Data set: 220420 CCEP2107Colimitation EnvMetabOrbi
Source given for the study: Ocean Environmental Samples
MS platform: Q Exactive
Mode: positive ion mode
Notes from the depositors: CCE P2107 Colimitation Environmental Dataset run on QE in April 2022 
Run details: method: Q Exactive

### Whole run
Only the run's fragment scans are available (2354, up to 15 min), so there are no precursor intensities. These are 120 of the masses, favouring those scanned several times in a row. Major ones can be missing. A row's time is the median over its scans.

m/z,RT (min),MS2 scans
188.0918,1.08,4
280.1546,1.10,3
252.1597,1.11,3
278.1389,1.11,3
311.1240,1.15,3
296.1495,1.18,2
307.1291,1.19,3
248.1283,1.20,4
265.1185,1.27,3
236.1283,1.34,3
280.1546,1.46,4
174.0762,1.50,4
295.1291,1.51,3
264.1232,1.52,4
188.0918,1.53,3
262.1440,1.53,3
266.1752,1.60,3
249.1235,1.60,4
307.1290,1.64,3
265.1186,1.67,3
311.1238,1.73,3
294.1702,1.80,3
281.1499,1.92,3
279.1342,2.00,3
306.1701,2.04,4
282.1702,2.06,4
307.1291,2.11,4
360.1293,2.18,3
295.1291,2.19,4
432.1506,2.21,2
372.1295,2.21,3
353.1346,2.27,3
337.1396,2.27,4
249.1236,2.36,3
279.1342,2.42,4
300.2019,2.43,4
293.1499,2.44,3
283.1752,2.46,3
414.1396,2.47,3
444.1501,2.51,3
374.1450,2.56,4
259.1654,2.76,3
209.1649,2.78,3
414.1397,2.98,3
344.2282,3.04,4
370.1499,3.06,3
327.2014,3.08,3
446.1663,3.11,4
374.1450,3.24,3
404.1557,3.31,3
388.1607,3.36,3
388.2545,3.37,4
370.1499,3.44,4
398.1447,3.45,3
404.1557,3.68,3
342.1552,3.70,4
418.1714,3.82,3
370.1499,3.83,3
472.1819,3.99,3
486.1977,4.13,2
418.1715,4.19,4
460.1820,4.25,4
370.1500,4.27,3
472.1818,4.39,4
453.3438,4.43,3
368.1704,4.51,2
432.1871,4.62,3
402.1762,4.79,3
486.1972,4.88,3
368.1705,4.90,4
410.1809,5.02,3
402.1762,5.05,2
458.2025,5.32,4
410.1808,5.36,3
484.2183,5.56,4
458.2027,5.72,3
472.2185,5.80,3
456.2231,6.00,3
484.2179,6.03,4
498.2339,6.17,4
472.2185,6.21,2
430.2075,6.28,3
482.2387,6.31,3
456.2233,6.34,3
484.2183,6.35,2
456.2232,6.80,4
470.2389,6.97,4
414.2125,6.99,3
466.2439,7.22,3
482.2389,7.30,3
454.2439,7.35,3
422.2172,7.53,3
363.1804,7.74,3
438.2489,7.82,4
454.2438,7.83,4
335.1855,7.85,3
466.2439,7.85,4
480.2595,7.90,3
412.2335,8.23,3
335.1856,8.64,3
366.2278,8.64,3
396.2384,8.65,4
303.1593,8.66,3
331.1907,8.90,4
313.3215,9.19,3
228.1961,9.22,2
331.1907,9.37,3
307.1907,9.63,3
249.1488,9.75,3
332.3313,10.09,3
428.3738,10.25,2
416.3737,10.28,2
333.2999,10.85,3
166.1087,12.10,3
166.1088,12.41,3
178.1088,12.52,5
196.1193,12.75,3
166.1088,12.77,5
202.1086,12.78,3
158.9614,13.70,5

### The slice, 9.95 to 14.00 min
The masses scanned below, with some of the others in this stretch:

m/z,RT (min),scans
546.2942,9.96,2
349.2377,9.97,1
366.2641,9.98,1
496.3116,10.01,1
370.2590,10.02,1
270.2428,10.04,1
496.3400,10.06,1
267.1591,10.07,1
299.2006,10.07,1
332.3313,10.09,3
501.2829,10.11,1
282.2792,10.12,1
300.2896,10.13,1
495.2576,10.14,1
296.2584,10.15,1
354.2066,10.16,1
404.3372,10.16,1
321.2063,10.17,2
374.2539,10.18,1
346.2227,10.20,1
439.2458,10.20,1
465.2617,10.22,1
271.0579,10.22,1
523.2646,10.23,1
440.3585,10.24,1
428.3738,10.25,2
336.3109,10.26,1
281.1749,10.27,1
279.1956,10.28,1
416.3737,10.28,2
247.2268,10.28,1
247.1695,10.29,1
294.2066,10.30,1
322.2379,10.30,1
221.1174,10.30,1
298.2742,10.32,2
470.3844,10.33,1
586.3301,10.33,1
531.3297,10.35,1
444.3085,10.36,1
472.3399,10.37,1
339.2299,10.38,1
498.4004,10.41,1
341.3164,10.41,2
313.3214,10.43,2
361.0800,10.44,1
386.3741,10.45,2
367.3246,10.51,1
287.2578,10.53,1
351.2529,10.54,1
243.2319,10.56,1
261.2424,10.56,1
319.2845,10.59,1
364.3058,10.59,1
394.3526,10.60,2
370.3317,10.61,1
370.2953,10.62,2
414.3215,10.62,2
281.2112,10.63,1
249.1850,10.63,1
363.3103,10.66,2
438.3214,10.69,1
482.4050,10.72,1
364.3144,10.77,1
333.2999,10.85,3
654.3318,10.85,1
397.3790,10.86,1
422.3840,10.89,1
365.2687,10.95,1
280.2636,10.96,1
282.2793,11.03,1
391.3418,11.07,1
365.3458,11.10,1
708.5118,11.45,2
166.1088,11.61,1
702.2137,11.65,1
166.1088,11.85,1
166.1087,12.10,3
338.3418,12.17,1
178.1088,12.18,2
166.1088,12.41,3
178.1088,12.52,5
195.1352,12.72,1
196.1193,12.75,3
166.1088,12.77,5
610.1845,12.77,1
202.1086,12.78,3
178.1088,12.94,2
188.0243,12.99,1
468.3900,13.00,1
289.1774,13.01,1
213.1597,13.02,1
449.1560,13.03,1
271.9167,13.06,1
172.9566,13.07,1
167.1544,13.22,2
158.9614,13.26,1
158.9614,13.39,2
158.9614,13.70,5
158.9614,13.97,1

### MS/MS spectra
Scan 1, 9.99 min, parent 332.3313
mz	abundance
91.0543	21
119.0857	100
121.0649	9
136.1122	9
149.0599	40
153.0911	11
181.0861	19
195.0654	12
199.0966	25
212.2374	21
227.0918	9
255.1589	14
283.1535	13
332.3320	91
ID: Ion formula probably C23H42N+. (p = 0.72).
Annotated peaks: 332.3320 C23H42N+ precursor; 212.2374 C14H30N+ loss of C9H12; 136.1122 C9H14N+ loss of C14H28; 119.0857 C9H11+; 91.0543 C7H7+

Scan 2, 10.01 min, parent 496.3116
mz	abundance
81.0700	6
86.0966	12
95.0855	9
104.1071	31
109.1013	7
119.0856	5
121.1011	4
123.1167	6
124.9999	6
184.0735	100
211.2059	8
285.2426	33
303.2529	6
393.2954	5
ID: Fragments with one fitting formula: 123.1167 C9H15+, 119.0856 C9H11+, 109.1013 C8H13+, 104.1071 C5H14NO+, 95.0855 C7H11+, 86.0966 C5H12N+, 81.0700 C6H9+. Commonly read as 104.1071 (choline), though other structures fit. No confident formula. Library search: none.

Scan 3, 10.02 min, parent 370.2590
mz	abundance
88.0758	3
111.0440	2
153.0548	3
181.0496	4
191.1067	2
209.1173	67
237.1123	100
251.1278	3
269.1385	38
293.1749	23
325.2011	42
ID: Ion formula probably C20H36NO5+. (p = 0.58).
Annotated peaks: 325.2011 C18H29O5+ loss of C2H7N; 293.1749 C17H25O4+; 269.1385 C14H21O5+ loss of C6H15N; 209.1173 C12H17O3+ loss of C8H19NO2

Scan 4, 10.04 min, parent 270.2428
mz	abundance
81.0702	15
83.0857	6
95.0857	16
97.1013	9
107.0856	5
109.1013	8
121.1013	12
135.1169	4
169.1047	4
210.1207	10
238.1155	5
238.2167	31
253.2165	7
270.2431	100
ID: Likely formula C16H31NO2 ([M+H]+, ion C16H32NO2+). (p = 0.86).
Annotated peaks: 270.2431 C16H32NO2+ precursor; 253.2165 C16H29O2+ loss of NH3; 238.2167 C15H28NO+ loss of CH4O; 135.1169 C10H15+; 121.1013 C9H13+; 109.1013 C8H13+ loss of C8H19NO2; 107.0856 C8H11+; 97.1013 C7H13+ loss of C9H19NO2; 95.0857 C7H11+ loss of C9H21NO2; 83.0857 C6H11+ loss of C10H21NO2; 81.0702 C6H9+ loss of C10H23NO2
Structure candidates for C16H31NO2 [M+H]+, most likely first: 11% COC(=O)CCCCCCCC=CCCCCCN (in silico); 89% none of these

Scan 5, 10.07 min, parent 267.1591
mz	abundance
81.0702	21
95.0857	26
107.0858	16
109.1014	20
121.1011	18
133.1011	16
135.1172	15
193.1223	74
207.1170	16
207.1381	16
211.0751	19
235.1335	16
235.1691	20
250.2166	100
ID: Ion formula C15H23O4+; adduct and structure open. (p = 1.00).
Annotated peaks: 235.1335 C14H19O3+ loss of CH4O; 207.1381 C13H19O2+ loss of C2H4O2; 193.1223 C12H17O2+ loss of C3H6O2; 135.1172 C10H15+ loss of C5H8O4; 133.1011 C10H13+ loss of C5H10O4; 121.1011 C9H13+ loss of C6H10O4; 109.1014 C8H13+ loss of C7H10O4; 107.0858 C8H11+ loss of C7H12O4; 95.0857 C7H11+ loss of C8H12O4; 81.0702 C6H9+ loss of C9H14O4

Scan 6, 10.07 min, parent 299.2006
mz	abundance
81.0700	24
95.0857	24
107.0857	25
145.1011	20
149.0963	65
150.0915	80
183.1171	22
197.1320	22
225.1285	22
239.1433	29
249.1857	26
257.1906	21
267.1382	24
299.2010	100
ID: Ion formula C20H27O2+; adduct and structure open. (p = 0.93).
Annotated peaks: 299.2010 C20H27O2+ precursor; 257.1906 C18H25O+ loss of C2H2O; 249.1857 C16H25O2+ loss of C4H2; 239.1433 C17H19O+ loss of C3H8O; 225.1285 C16H17O+ loss of C4H10O; 197.1320 C15H17+ loss of C5H10O2; 183.1171 C14H15+ loss of C6H12O2; 149.0963 C10H13O+ loss of C10H14O; 145.1011 C11H13+ loss of C9H14O2; 107.0857 C8H11+ loss of C12H16O2; 95.0857 C7H11+; 81.0700 C6H9+

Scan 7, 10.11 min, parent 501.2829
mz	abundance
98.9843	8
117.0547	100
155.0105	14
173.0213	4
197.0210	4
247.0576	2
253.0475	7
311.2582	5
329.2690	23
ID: A weak lead: LPG 16:0;O, C22H45O10P, [M+H]+. (p = 0.63).
Annotated peaks: 329.2690 C19H37O4+ loss of C3H9O6P; 311.2582 C19H35O3+; 253.0475 C8H14O7P+; 197.0210 C5H10O6P+; 173.0213 C3H10O6P+; 155.0105 C3H8O5P+; 117.0547 C5H9O3+; 98.9843 H4O4P+

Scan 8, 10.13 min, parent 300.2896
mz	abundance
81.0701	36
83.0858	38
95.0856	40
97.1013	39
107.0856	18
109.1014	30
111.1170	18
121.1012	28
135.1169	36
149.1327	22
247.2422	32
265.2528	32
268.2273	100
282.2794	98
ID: Ion formula C18H38NO2+; adduct and structure open. (p = 1.00).
Annotated peaks: 282.2794 C18H36NO+ loss of H2O; 265.2528 C18H33O+ loss of H2O + NH3; 247.2422 C18H31+ loss of 2 H2O + NH3; 149.1327 C11H17+; 135.1169 C10H15+; 121.1012 C9H13+; 111.1170 C8H15+ loss of C10H23NO2; 109.1014 C8H13+; 107.0856 C8H11+; 97.1013 C7H13+; 95.0856 C7H11+; 83.0858 C6H11+; 81.0701 C6H9+

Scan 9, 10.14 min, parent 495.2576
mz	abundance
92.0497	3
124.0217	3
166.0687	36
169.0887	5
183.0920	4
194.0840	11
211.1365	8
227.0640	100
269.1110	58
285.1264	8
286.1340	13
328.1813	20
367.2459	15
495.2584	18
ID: Ion formula probably C31H35N4S+. (p = 0.75).
Annotated peaks: 495.2584 C31H35N4S+ precursor; 328.1813 C22H22N3+ loss of C9H13NS; 286.1340 C19H16N3+; 269.1110 C16H17N2S+; 227.0640 C13H11N2S+; 194.0840 C13H10N2+•; 166.0687 C9H12NS+

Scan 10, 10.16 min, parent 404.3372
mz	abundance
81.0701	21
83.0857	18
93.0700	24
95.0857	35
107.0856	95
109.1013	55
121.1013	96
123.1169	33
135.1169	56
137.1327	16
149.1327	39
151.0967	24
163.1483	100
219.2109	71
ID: Likely formula C22H42O5 ([M+NH4]+, ion C22H46NO5+). (p = 0.81).
Annotated peaks: 219.2109 C16H27+; 163.1483 C12H19+; 151.0967 C6H15O4+; 149.1327 C11H17+; 137.1327 C10H17+; 135.1169 C10H15+; 123.1169 C9H15+; 121.1013 C9H13+; 109.1013 C8H13+; 107.0856 C8H11+; 95.0857 C7H11+; 93.0700 C7H9+; 83.0857 C6H11+; 81.0701 C6H9+

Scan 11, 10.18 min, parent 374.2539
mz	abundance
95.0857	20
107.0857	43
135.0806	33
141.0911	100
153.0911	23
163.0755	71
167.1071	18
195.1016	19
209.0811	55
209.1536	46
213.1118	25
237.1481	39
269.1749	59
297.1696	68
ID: Likely formula C19H32O6 ([M+NH4]+, ion C19H36NO6+). (p = 0.85).
Annotated peaks: 297.1696 C16H25O5+; 269.1749 C15H25O4+ loss of C4H11NO2; 213.1118 C11H17O4+ loss of C8H19NO2; 209.1536 C13H21O2+ loss of C6H15NO4; 195.1016 C11H15O3+; 167.1071 C10H15O2+; 163.0755 C10H11O2+; 153.0911 C9H13O2+; 141.0911 C8H13O2+; 135.0806 C9H11O+; 107.0857 C8H11+; 95.0857 C7H11+

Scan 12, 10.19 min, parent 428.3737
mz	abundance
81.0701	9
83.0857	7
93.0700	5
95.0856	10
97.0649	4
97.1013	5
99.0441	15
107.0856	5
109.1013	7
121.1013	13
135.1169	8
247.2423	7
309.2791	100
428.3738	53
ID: Likely formula C25H50NO4 ([M]+, ion C25H50NO4+). (p = 0.86).
Annotated peaks: 428.3738 C25H50NO4+ precursor; 309.2791 C20H37O2+ loss of C5H13NO2; 135.1169 C10H15+; 121.1013 C9H13+; 109.1013 C8H13+; 107.0856 C8H11+; 99.0441 C5H7O2+; 97.1013 C7H13+; 97.0649 C6H9O+; 95.0856 C7H11+; 93.0700 C7H9+; 83.0857 C6H11+; 81.0701 C6H9+

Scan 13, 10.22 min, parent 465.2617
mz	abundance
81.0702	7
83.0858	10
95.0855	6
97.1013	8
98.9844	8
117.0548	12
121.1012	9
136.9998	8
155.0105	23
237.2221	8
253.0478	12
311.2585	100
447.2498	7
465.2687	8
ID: Ion formula probably C22H42O8P+. (p = 0.81).
Annotated peaks: 447.2498 C22H40O7P+ loss of H2O; 311.2585 C19H35O3+ loss of C3H7O5P; 253.0478 C8H14O7P+; 237.2221 C16H29O+; 155.0105 C3H8O5P+; 136.9998 C3H6O4P+; 121.1012 C9H13+; 117.0548 C5H9O3+; 98.9844 H4O4P+; 97.1013 C7H13+; 95.0855 C7H11+; 83.0858 C6H11+; 81.0702 C6H9+

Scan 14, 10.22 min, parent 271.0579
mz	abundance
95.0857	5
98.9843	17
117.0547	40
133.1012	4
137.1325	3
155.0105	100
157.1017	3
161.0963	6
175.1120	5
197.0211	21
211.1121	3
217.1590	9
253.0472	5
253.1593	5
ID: Formula candidates: C8H16O8P+ 0.85; C13H12NaO5+ 0.13. The first would be C8H15O8P as [M+H]+. Assuming C8H16O8P+: fragments: 253.0472 C8H14O7P+, 197.0211 C5H10O6P+, 155.0105 C3H8O5P+, 117.0547 C5H9O3+, 98.9843 H4O4P+, 95.0857 C7H11+. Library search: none.

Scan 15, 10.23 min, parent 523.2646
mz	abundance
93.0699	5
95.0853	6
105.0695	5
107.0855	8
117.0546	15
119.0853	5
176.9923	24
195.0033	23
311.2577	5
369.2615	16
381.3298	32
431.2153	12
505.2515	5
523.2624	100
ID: Ion formula probably C22H45NaO10P+. (p = 0.84). Likely class: Glycerophospholipids. A better scan would help confirm this.
Annotated peaks: 523.2624 C22H45NaO10P+ precursor; 369.2615 C19H38NaO5+ loss of C3H7O5P; 311.2577 C19H35O3+; 195.0033 C3H9NaO6P+; 176.9923 C3H7NaO5P+; 119.0853 C9H11+; 117.0546 C5H9O3+; 107.0855 C8H11+; 105.0695 C8H9+; 95.0853 C7H11+; 93.0699 C7H9+

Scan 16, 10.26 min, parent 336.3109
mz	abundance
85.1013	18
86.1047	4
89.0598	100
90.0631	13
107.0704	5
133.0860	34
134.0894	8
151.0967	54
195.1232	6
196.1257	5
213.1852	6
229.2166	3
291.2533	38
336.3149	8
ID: [M+NH4]+ of C18H38O4; probably Triethylene Glycol Monododecyl Ether, CCCCCCCCCCCCOCCOCCOCCO or a near isomer. (p = 0.87).
Annotated peaks: 336.3149 C18H42NO4+ precursor; 291.2533 C16H35O4+ loss of C2H7N; 151.0967 C6H15O4+ loss of C12H27N; 107.0704 C4H11O3+; 85.1013 C6H13+
Structure candidates for C18H38O4 [M+NH4]+, most likely first: 43% Triethylene Glycol Monododecyl Ether, CCCCCCCCCCCCOCCOCCOCCO; 57% none of these

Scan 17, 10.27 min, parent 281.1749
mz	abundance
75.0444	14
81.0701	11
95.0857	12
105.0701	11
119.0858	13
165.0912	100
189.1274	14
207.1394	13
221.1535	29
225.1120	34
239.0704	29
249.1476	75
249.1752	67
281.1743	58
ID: Likely formula C16H24O4 ([M+H]+, ion C16H25O4+). (p = 0.85).
Annotated peaks: 281.1743 C16H25O4+ precursor; 225.1120 C12H17O4+ loss of C4H8; 221.1535 C14H21O2+ loss of C2H4O2; 189.1274 C13H17O+ loss of C3H8O3; 165.0912 C10H13O2+ loss of C6H12O2; 119.0858 C9H11+ loss of C7H14O4; 105.0701 C8H9+ loss of C8H16O4; 95.0857 C7H11+ loss of C9H14O4; 81.0701 C6H9+; 75.0444 C3H7O2+

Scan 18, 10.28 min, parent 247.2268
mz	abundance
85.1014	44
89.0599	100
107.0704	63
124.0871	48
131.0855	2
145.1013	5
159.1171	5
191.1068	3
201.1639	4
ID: Tentatively 2-(2-decoxyethoxy)ethanol, CCCCCCCCCCOCCOCCO or a related isomer (C14H30O3, [M+H]+). (p = 0.61). Likely class: Organooxygen compounds.
Annotated peaks: 107.0704 C4H11O3+ loss of C10H20; 85.1014 C6H13+ loss of C8H18O3

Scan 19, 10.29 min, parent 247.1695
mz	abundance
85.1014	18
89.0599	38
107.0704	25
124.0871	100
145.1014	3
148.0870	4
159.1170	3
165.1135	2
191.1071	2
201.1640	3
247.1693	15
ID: Ion formula C16H23O2+; adduct and structure open.

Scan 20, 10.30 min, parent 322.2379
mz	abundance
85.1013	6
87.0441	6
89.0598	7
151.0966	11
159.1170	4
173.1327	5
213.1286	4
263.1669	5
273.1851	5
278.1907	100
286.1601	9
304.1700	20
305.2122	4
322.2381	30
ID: Likely formula C19H28O3 ([M+NH4]+, ion C19H32NO3+). Much of the strong signal is not assigned to this ion.

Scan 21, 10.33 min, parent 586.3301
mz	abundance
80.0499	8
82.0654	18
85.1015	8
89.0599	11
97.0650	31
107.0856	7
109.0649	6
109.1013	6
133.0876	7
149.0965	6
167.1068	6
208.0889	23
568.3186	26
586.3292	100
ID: Precursor loses H2O to 568.3186. Fragments with one fitting formula: 167.1068 C10H15O2+, 149.0965 C10H13O+, 109.1013 C8H13+, 109.0649 C7H9O+, 107.0856 C8H11+, 97.0650 C6H9O+, 89.0599 C4H9O2+, 85.1015 C6H13+, 82.0654 C5H8N+, 80.0499 C5H6N+. Commonly read as 89.0599 (polyethylene glycol unit), though other structures fit. No confident formula. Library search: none.

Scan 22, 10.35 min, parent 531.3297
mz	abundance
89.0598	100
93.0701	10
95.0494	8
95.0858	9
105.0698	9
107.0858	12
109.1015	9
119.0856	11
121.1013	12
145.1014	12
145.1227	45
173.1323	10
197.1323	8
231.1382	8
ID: Ion formula probably C29H48NaO7+. (p = 0.75).
Annotated peaks: 231.1382 C15H19O2+; 197.1323 C15H17+; 173.1323 C13H17+; 145.1227 C8H17O2+; 145.1014 C11H13+; 121.1013 C9H13+; 119.0856 C9H11+; 109.1015 C8H13+; 107.0858 C8H11+; 105.0698 C8H9+; 95.0858 C7H11+; 95.0494 C6H7O+; 93.0701 C7H9+

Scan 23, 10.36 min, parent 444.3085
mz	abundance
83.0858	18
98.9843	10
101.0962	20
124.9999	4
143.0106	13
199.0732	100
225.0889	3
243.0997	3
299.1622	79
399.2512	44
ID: Likely formula C20H43O7P ([M+NH4]+, ion C20H47NO7P+). (p = 0.85).
Annotated peaks: 399.2512 C18H40O7P+ loss of C2H7N; 299.1622 C12H28O6P+ loss of C8H19NO; 199.0732 C6H16O5P+; 143.0106 C2H8O5P+; 101.0962 C6H13O+; 98.9843 H4O4P+; 83.0858 C6H11+
Structure candidates for C20H43O7P [M+NH4]+, most likely first: 10% CCCCCCOCCOP(=O)(OCCOCCCC)OCCOCCCC (in silico); 90% none of these

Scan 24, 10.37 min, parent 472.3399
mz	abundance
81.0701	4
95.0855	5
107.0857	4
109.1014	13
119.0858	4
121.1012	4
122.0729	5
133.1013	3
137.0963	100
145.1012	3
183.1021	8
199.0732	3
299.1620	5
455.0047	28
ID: Ion formula probably C27H47NNaO4+. This ion alone may not settle the call. (p = 0.76).
Annotated peaks: 299.1620 C17H24NaO3+ loss of C10H23NO; 183.1021 C10H15O3+; 137.0963 C9H13O+; 109.1014 C8H13+; 107.0857 C8H11+; 95.0855 C7H11+

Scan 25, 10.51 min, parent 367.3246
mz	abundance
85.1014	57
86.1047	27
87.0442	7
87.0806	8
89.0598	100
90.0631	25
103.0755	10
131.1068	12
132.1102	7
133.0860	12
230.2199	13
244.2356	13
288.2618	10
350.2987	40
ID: Precursor loses NH3 to 350.2987. Fragments with one fitting formula: 133.0860 C6H13O3+, 131.1068 C7H15O2+, 103.0755 C5H11O2+, 89.0598 C4H9O2+, 87.0806 C5H11O+, 87.0442 C4H7O2+, 85.1014 C6H13+. Commonly read as 89.0598 (polyethylene glycol unit), though other structures fit. No confident formula. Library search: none.

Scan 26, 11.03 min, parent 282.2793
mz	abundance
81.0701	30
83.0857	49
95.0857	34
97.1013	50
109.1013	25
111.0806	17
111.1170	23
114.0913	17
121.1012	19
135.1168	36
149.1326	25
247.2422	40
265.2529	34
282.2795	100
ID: A weak lead: FA 18:1 amide, C18H35NO, [M+H]+. (p = 0.52).
Annotated peaks: 282.2795 C18H36NO+ precursor; 265.2529 C18H33O+ loss of NH3; 247.2422 C18H31+ loss of H2O + NH3; 149.1326 C11H17+; 135.1168 C10H15+; 121.1012 C9H13+; 114.0913 C6H12NO+ loss of C12H24; 111.1170 C8H15+ loss of C10H21NO; 111.0806 C7H11O+ loss of C11H25N; 109.1013 C8H13+ loss of C10H23NO; 97.1013 C7H13+ loss of C11H23NO; 95.0857 C7H11+ loss of C11H25NO; 83.0857 C6H11+ loss of C12H25NO; 81.0701 C6H9+

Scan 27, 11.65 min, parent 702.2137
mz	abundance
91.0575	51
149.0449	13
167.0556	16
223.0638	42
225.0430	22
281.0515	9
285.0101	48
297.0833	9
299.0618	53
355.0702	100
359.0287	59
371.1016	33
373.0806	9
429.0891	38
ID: Likely siloxane background ion. (p = 0.95)

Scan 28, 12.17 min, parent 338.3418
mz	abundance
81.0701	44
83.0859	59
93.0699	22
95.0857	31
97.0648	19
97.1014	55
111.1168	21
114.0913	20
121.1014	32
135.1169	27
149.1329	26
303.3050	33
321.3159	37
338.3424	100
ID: Likely formula C22H43NO ([M+H]+, ion C22H44NO+). (p = 0.96). Likely class: Fatty Acyls.
Annotated peaks: 338.3424 C22H44NO+ precursor; 321.3159 C22H41O+ loss of NH3; 303.3050 C22H39+ loss of H2O + NH3; 149.1329 C11H17+; 135.1169 C10H15+; 121.1014 C9H13+; 114.0913 C6H12NO+; 111.1168 C8H15+; 97.1014 C7H13+; 97.0648 C6H9O+; 95.0857 C7H11+; 93.0699 C7H9+; 83.0859 C6H11+; 81.0701 C6H9+

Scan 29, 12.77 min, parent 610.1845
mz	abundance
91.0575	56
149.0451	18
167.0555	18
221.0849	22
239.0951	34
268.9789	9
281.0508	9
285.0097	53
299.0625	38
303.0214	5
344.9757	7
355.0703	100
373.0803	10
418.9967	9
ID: Likely siloxane background ion. (p = 0.95)

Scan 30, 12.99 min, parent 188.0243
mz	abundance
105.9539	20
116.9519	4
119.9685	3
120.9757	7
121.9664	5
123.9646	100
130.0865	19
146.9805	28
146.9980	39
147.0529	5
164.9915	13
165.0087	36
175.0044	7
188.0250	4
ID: Reads as iron adduct ion (FeC5H12N2O2+). A better scan would help confirm this. (p = 0.79)

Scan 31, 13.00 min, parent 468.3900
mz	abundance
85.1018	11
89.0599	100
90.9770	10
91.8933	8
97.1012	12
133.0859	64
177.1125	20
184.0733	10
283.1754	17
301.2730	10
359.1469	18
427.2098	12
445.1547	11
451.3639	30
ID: Likely formula C24H50O7 ([M+NH4]+, ion C24H54NO7+). (p = 0.79). Likely class: Organooxygen compounds.
Annotated peaks: 451.3639 C24H51O7+ loss of NH3; 283.1754 C12H27O7+ loss of C12H27N; 97.1012 C7H13+; 85.1018 C6H13+
Structure candidates for C24H50O7 [M+NH4]+, most likely first: 20% Hexaethylene glycol monododecyl ether, CCCCCCCCCCCCOCCOCCOCCOCCOCCOCCO; 5% CCCCCCCCCCC(C)OCCOCCOCCOCCOCCOCCO (in silico); 75% none of these

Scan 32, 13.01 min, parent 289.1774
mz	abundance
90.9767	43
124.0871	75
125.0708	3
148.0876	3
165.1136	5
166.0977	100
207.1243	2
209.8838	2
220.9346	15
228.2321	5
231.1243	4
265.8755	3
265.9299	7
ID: Fragments with one fitting formula: 166.0977 C8H12N3O+, 124.0871 C6H10N3+. No confident formula. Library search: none.

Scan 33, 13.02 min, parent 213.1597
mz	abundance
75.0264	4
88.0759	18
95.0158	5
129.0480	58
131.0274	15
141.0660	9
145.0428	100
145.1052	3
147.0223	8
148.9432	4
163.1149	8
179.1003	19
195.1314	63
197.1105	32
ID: Ion formula probably C11H21N2O2+. The call may need more than this one scan.

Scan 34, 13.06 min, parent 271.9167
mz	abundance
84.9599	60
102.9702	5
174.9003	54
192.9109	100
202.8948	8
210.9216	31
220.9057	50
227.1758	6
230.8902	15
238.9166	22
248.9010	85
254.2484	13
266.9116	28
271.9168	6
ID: Likely inorganic or metal-containing ion. (p = 0.80)

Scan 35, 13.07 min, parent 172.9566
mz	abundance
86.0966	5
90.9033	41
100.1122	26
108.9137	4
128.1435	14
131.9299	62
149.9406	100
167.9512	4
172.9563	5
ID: Likely inorganic or metal-containing ion. (p = 0.80)

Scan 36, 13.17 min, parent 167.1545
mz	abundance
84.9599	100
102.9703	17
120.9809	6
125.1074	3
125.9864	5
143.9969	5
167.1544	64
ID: Ion formula probably C10H19N2+. The call may need more than this one scan. Much of the strong signal is not assigned to this ion.

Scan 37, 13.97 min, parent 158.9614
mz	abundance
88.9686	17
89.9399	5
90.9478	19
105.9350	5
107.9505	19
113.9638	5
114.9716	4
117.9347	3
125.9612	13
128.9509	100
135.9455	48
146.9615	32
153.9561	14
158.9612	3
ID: Likely salt cluster ion. (p = 0.80)

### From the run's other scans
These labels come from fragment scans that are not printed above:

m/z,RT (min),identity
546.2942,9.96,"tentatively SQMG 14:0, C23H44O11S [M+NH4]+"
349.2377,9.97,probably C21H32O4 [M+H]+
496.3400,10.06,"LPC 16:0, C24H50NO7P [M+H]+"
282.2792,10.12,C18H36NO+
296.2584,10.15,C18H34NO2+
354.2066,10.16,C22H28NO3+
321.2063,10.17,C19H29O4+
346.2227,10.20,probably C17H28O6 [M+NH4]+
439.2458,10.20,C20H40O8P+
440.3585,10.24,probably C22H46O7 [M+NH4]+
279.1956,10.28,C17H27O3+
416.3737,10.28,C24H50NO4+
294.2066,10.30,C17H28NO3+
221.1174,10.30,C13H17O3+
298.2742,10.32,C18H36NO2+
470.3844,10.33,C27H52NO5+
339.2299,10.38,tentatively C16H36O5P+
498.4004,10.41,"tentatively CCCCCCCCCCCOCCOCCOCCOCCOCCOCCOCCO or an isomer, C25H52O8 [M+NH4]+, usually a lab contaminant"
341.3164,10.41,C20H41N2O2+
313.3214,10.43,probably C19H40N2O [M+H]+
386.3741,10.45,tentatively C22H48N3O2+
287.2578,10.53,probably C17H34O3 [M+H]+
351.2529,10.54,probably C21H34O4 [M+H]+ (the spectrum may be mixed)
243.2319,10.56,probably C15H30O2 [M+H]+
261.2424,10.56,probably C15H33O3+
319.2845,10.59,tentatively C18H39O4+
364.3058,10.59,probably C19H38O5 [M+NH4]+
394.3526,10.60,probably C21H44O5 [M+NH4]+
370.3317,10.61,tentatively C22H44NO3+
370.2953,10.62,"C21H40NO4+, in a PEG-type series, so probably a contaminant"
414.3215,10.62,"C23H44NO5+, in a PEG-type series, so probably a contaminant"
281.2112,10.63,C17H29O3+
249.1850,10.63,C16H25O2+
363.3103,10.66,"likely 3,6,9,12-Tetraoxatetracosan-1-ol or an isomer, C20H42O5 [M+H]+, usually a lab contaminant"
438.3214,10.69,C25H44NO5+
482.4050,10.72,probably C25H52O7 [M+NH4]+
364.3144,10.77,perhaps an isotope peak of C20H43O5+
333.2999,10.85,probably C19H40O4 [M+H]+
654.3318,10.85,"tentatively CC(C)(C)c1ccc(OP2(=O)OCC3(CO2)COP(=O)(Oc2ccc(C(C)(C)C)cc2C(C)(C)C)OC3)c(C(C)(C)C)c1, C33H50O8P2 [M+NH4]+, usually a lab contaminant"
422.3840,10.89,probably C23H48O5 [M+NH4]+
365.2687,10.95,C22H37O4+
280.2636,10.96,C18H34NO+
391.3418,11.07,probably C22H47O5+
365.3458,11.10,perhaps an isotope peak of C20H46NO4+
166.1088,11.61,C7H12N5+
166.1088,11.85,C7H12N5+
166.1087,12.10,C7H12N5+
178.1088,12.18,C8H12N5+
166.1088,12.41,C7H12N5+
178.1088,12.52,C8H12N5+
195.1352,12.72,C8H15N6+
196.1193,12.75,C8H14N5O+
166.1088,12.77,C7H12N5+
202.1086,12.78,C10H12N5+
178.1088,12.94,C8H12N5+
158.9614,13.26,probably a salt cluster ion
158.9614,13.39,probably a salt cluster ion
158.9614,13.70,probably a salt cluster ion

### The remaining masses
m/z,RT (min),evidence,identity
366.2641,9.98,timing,probably [M+NH4]+ of the molecule that gives 349.2377 (C21H32O4)
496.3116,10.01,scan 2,unknown
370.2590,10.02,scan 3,tentatively C20H36NO5+
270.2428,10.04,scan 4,probably C16H31NO2 [M+H]+
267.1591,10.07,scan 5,C15H23O4+
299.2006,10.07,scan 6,C20H27O2+
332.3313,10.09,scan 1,tentatively C23H42N+
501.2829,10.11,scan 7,"tentatively LPG 16:0;O, C22H45O10P [M+H]+"
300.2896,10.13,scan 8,C18H38NO2+
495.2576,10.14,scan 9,tentatively C31H35N4S+
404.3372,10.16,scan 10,probably C22H42O5 [M+NH4]+
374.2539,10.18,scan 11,probably C19H32O6 [M+NH4]+
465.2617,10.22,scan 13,tentatively C22H42O8P+
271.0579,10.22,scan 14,unknown
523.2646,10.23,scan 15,tentatively C22H45NaO10P+
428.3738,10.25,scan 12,probably C25H50NO4 [M]+
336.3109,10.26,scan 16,"likely Triethylene Glycol Monododecyl Ether or an isomer, C18H38O4 [M+NH4]+, usually a lab contaminant"
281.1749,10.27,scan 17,probably C16H24O4 [M+H]+
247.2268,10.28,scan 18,"tentatively 2-(2-decoxyethoxy)ethanol or an isomer, C14H30O3 [M+H]+, usually a lab contaminant"
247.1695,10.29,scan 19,probably C16H23O2+
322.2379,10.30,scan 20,probably C19H28O3 [M+NH4]+ (the spectrum may be mixed)
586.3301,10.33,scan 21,unknown
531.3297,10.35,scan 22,tentatively C29H48NaO7+
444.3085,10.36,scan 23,probably C20H43O7P [M+NH4]+
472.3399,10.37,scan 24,tentatively C27H47NNaO4+
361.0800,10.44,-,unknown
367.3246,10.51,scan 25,unknown
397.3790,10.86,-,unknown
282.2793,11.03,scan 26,"tentatively FA 18:1 amide, C18H35NO [M+H]+, usually a lab contaminant"
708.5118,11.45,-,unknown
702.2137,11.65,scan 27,probably a siloxane background ion
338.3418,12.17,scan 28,probably C22H43NO [M+H]+
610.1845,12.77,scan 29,probably a siloxane background ion
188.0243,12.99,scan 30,probably an iron adduct ion
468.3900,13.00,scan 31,probably C24H50O7 [M+NH4]+
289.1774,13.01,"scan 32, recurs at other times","unknown (perhaps background, or a peak's tail)"
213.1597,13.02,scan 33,tentatively C11H21N2O2+
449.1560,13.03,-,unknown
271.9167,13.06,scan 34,probably an inorganic or metal-containing ion
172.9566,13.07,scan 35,probably an inorganic or metal-containing ion
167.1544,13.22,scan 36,tentatively C10H19N2+ (the spectrum may be mixed)
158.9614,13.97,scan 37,probably a salt cluster ion

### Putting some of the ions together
- At 9.97 min, 2 masses probably come from one molecule, C21H32O4: 349.2377 [M+H]+ and 366.2641 [M+NH4]+.